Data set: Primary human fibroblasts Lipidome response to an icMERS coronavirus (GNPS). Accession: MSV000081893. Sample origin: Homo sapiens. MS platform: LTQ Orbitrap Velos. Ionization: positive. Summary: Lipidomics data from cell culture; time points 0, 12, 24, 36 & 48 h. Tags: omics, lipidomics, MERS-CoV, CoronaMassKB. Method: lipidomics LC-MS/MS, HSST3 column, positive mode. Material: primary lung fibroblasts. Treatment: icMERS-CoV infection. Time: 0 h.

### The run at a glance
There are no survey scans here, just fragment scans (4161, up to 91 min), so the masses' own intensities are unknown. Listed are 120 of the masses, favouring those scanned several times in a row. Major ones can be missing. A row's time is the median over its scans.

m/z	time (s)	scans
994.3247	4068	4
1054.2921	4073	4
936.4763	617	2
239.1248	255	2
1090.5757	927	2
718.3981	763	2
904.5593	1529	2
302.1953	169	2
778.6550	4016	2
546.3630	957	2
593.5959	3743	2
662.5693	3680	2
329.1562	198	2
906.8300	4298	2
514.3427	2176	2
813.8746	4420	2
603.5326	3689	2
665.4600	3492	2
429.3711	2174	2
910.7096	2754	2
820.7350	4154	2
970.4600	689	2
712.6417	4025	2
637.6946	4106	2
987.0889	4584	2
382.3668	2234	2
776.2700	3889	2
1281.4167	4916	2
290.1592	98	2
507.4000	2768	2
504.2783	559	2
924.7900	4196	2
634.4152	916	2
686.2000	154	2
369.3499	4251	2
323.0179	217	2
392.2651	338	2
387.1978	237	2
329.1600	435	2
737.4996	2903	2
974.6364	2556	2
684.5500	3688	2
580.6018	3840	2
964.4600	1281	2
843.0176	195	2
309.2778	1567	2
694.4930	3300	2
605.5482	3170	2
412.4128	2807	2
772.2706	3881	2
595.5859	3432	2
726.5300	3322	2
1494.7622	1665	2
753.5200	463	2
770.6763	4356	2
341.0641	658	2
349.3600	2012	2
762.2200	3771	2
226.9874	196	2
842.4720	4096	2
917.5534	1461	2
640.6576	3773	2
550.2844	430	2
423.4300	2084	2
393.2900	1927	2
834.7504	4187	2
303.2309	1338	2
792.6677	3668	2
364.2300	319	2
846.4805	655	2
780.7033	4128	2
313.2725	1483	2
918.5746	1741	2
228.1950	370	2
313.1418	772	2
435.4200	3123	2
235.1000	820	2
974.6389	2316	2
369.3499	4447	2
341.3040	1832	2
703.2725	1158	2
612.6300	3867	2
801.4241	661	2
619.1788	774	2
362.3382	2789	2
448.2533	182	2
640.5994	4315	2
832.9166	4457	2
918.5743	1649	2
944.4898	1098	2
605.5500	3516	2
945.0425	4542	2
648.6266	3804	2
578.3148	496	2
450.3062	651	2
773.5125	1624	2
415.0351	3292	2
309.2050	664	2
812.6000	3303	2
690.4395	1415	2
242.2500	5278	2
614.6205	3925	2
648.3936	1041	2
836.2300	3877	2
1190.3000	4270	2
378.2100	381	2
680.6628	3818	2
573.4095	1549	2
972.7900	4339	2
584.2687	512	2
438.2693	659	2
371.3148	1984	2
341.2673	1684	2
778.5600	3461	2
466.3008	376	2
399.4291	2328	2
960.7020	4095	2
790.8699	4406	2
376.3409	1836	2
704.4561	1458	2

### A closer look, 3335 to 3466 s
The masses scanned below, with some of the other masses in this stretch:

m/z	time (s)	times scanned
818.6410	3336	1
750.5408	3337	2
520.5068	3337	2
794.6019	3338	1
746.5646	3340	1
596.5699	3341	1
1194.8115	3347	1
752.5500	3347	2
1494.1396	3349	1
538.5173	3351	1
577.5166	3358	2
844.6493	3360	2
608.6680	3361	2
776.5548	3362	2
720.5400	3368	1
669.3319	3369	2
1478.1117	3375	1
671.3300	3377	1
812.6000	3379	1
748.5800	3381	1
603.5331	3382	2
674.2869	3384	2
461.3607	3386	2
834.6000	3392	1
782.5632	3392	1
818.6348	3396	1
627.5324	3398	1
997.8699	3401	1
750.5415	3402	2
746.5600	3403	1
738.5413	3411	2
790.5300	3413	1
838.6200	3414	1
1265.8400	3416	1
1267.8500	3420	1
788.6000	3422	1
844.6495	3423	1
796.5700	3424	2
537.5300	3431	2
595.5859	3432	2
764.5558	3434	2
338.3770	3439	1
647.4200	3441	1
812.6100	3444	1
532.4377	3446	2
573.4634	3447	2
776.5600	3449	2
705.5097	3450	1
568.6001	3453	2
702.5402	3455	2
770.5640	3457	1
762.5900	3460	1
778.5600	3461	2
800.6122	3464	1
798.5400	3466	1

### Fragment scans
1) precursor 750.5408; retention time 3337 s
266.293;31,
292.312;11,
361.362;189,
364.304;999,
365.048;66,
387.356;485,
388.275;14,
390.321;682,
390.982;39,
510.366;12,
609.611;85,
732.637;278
The ion is C43H77NO7P+. This scan alone may not settle the call.

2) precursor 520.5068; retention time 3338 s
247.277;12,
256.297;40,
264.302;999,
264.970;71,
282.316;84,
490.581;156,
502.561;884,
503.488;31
The ion is C34H66NO2+. This scan alone may not settle the call. Some main peaks are unassigned, so the spectrum may be mixed.

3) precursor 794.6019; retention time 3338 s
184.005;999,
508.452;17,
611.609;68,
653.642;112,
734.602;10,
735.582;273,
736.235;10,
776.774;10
The ion is C46H85NO7P+. This scan alone may not settle the call. Some main peaks are unassigned, so the spectrum may be mixed.

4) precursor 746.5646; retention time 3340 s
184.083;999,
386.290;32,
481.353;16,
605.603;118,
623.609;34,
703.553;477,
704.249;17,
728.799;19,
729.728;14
Ion formula probably C41H81NO8P+. This ion alone may not settle the call. Some main peaks are unassigned, so the spectrum may be mixed.

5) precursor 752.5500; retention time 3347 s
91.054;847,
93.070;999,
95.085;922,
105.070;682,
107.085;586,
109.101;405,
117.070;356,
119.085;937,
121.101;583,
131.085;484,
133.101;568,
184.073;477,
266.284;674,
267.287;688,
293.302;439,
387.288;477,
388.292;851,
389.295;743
Low-mass fragments fit 133.101 C10H13+, 131.085 C10H11+, 121.101 C9H13+, 119.085 C9H11+, 117.070 C9H9+, 109.101 C8H13+, 107.085 C8H11+, 105.070 C8H9+, 95.085 C7H11+, 93.070 C7H9+, 91.054 C7H7+. No confident formula. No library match.

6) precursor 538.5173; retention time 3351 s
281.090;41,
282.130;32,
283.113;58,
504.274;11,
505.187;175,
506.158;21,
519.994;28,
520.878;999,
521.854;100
Ion formula probably C34H68NO3+. This scan alone may not settle the call. Some main peaks are unassigned, so the spectrum may be mixed.

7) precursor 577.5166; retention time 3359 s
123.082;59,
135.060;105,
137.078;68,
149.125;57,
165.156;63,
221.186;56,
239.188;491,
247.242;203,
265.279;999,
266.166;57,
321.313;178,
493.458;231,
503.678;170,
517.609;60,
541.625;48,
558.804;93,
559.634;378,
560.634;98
Ion formula probably C37H69O4+.

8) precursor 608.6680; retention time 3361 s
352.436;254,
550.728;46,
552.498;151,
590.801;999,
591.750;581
Ion formula probably C41H86NO+.

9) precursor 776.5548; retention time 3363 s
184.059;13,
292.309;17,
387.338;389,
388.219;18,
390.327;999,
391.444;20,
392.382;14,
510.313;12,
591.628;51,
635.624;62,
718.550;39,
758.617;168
Ion formula probably C45H79NO7P+. Estimated probability 0.61.

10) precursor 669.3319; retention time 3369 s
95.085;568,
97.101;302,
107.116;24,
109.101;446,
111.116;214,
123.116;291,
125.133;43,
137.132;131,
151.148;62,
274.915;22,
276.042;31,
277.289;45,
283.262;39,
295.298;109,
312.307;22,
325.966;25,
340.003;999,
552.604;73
Low-mass fragments fit 151.148 C11H19+, 137.132 C10H17+, 123.116 C9H15+, 111.116 C8H15+, 109.101 C8H13+, 97.101 C7H13+, 95.085 C7H11+. No confident formula. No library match.

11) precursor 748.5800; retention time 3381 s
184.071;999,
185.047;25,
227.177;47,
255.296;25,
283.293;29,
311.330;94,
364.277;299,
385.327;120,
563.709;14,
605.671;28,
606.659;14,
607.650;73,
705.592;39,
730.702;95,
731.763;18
The ion is C41H83NO8P+.

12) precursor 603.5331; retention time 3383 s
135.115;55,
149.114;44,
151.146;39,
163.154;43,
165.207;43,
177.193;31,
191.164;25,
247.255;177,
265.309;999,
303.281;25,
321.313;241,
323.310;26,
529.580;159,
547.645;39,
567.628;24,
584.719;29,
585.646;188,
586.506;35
Ion formula probably C39H71O4+. Some main peaks are unassigned, so the spectrum may be mixed.

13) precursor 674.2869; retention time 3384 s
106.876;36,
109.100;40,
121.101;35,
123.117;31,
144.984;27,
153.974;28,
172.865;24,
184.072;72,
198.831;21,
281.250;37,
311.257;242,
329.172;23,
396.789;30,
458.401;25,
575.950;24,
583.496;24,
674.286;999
Low-mass fragments fit 123.117 C9H15+, 121.101 C9H13+, 109.100 C8H13+. No confident formula. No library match.

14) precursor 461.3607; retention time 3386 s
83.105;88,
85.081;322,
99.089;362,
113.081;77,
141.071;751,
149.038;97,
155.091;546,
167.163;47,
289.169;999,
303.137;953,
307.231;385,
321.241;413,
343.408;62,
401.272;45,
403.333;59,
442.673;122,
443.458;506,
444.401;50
The ion is C29H49O4+. This scan alone may not settle the call. Some main peaks are unassigned, so the spectrum may be mixed.

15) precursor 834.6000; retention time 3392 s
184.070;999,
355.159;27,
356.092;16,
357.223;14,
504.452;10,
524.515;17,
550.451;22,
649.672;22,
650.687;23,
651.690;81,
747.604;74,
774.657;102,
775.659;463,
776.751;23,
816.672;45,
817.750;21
Ion formula probably C48H85NO8P+.

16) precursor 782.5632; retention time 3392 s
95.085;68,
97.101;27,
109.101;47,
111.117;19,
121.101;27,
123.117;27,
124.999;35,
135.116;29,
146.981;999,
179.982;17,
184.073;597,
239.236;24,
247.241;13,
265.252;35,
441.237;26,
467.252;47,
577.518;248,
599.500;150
The ion is C42H82NNaO8P+. Estimated probability 0.97. Class: Glycerophospholipids.
Annotated peaks:
- 95.085 C7H11+
- 109.101 C8H13+
- 146.981 C2H5NaO4P+
- 467.252 C23H41NaO6P+

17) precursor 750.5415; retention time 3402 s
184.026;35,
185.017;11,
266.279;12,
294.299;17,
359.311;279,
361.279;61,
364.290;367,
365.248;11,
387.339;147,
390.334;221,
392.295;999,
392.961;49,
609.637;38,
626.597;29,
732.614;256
Ion formula probably C43H77NO7P+. Estimated probability 0.73. Class: Glycerophospholipids.
Annotated peaks:
- 390.334 C25H44NO2+
- 392.295 C27H38NO+

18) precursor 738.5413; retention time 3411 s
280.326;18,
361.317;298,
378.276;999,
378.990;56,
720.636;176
Ion formula probably C42H77NO7P+. Estimated probability 0.81. Class: Glycerophospholipids.

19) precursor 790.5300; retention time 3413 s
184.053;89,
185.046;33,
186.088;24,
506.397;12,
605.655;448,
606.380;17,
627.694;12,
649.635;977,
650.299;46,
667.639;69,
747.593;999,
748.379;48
Ion formula probably C43H78NNaO8P+. This scan alone may not settle the call. Some main peaks are unassigned, so the spectrum may be mixed.

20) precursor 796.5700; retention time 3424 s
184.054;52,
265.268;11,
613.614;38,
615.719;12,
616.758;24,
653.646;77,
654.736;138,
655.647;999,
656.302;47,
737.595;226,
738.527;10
Ion formula probably C45H81NO8P+. What was isolated is the M+2 isotope of that ion.

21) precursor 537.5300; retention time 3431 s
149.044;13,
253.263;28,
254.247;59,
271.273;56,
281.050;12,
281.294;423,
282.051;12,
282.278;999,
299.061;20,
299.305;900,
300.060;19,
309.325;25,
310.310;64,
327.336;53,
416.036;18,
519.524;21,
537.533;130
Likely formula C34H68N2O2 ([M+H]+, ion C34H69N2O2+). Estimated probability 0.99. Class: Fatty Acyls.
Annotated peaks:
- 254.247 C16H32NO+
- 271.273 C16H35N2O+
- 281.294 C18H37N2+
- 282.278 C18H36NO+
- 299.305 C18H39N2O+
- 310.310 C20H40NO+
- 327.336 C20H43N2O+
- 537.533 precursor

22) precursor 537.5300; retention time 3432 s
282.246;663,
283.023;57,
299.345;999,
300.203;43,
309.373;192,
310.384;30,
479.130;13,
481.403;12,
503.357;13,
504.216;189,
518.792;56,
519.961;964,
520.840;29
The ion is C34H69N2O2+. This scan alone may not settle the call. Some main peaks are unassigned, so the spectrum may be mixed.

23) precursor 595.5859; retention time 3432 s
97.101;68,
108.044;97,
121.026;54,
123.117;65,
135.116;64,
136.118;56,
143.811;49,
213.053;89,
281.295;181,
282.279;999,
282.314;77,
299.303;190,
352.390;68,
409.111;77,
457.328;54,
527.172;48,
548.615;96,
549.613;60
Low-mass fragments fit 135.116 C10H15+, 123.117 C9H15+, 108.044 C6H6NO+, 97.101 C7H13+. Candidate ion formulas, none certain: C36H75N4O2+ 0.11. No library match.

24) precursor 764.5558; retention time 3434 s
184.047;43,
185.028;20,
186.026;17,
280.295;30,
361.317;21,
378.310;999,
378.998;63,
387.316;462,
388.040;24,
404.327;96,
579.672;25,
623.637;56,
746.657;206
Ion formula probably C44H79NO7P+. This scan alone may not settle the call. Estimated probability 0.72.
Annotated peaks:
- 378.310 C20H45NO3P+
- 404.327 C22H47NO3P+

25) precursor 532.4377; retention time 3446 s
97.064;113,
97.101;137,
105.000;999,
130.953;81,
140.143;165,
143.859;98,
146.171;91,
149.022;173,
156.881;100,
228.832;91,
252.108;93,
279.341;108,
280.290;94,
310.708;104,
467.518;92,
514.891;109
Low-mass fragments fit 140.143 C9H18N+, 97.101 C7H13+. Candidate ion formulas, none certain: C30H62NO4S+ 0.38. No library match.

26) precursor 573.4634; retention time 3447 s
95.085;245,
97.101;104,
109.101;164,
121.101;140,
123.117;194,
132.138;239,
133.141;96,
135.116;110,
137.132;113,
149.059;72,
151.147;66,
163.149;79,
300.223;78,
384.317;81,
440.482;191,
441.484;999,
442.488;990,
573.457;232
Low-mass fragments fit 151.147 C11H19+, 137.132 C10H17+, 135.116 C10H15+, 132.138 C7H18NO+, 123.117 C9H15+, 121.101 C9H13+, 109.101 C8H13+, 97.101 C7H13+, 95.085 C7H11+. No confident formula. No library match.

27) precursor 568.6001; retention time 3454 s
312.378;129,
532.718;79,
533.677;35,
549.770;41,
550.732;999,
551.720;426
Ion formula probably C37H78NO2+.

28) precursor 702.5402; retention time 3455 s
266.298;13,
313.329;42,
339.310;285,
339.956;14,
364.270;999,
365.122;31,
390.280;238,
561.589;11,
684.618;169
The ion is C39H77NO7P+. This scan alone may not settle the call.

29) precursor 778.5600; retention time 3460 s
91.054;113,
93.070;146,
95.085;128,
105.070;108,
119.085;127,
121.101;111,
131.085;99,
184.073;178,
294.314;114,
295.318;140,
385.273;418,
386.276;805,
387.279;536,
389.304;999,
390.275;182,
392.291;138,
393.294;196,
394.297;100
Low-mass fragments fit 131.085 C10H11+, 121.101 C9H13+, 119.085 C9H11+, 105.070 C8H9+, 95.085 C7H11+, 93.070 C7H9+, 91.054 C7H7+. No confident formula. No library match.

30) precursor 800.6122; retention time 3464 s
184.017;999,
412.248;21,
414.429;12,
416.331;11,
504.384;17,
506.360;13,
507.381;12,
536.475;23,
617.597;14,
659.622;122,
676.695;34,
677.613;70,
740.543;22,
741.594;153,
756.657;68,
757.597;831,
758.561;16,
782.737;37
Ion formula probably C45H87NO8P+. This scan alone may not settle the call.

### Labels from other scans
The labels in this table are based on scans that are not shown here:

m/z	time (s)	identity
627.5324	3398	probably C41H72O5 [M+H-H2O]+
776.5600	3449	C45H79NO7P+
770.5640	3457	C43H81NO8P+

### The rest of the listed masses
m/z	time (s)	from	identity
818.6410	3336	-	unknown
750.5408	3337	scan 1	probably C43H77NO7P+
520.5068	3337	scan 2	probably C34H66NO2+ (the spectrum may be mixed)
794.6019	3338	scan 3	probably C46H85NO7P+ (the spectrum may be mixed)
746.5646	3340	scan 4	tentatively C41H81NO8P+ (the spectrum may be mixed)
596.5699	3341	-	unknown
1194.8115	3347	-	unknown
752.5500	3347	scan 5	unknown
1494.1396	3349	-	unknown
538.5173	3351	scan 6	tentatively C34H68NO3+ (the spectrum may be mixed)
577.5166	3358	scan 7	tentatively C37H69O4+
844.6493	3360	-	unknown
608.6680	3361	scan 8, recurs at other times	tentatively C41H86NO+ (perhaps background, or a peak's tail)
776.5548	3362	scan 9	tentatively C45H79NO7P+
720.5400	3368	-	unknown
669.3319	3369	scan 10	unknown
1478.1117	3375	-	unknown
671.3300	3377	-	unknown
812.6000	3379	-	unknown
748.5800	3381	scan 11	probably C41H83NO8P+
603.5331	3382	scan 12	tentatively C39H71O4+ (the spectrum may be mixed)
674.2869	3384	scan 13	unknown
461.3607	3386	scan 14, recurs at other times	probably C29H49O4+ (the spectrum may be mixed) (perhaps background, or a peak's tail)
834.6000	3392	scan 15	tentatively C48H85NO8P+
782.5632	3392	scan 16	C42H82NNaO8P+
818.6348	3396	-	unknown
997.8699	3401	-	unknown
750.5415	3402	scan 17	tentatively C43H77NO7P+
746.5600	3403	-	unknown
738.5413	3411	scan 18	tentatively C42H77NO7P+
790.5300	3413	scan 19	tentatively C43H78NNaO8P+ (the spectrum may be mixed)
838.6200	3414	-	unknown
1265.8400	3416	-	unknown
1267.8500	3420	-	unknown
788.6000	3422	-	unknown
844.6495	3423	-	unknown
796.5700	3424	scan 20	perhaps an isotope peak of C45H81NO8P+
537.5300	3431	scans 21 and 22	probably C34H68N2O2 [M+H]+
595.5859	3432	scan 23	unknown
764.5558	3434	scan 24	tentatively C44H79NO7P+
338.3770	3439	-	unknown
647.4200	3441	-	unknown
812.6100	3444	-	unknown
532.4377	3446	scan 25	unknown
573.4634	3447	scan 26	unknown
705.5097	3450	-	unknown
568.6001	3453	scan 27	tentatively C37H78NO2+
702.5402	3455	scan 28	probably C39H77NO7P+
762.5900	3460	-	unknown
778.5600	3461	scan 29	unknown
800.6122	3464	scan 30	tentatively C45H87NO8P+
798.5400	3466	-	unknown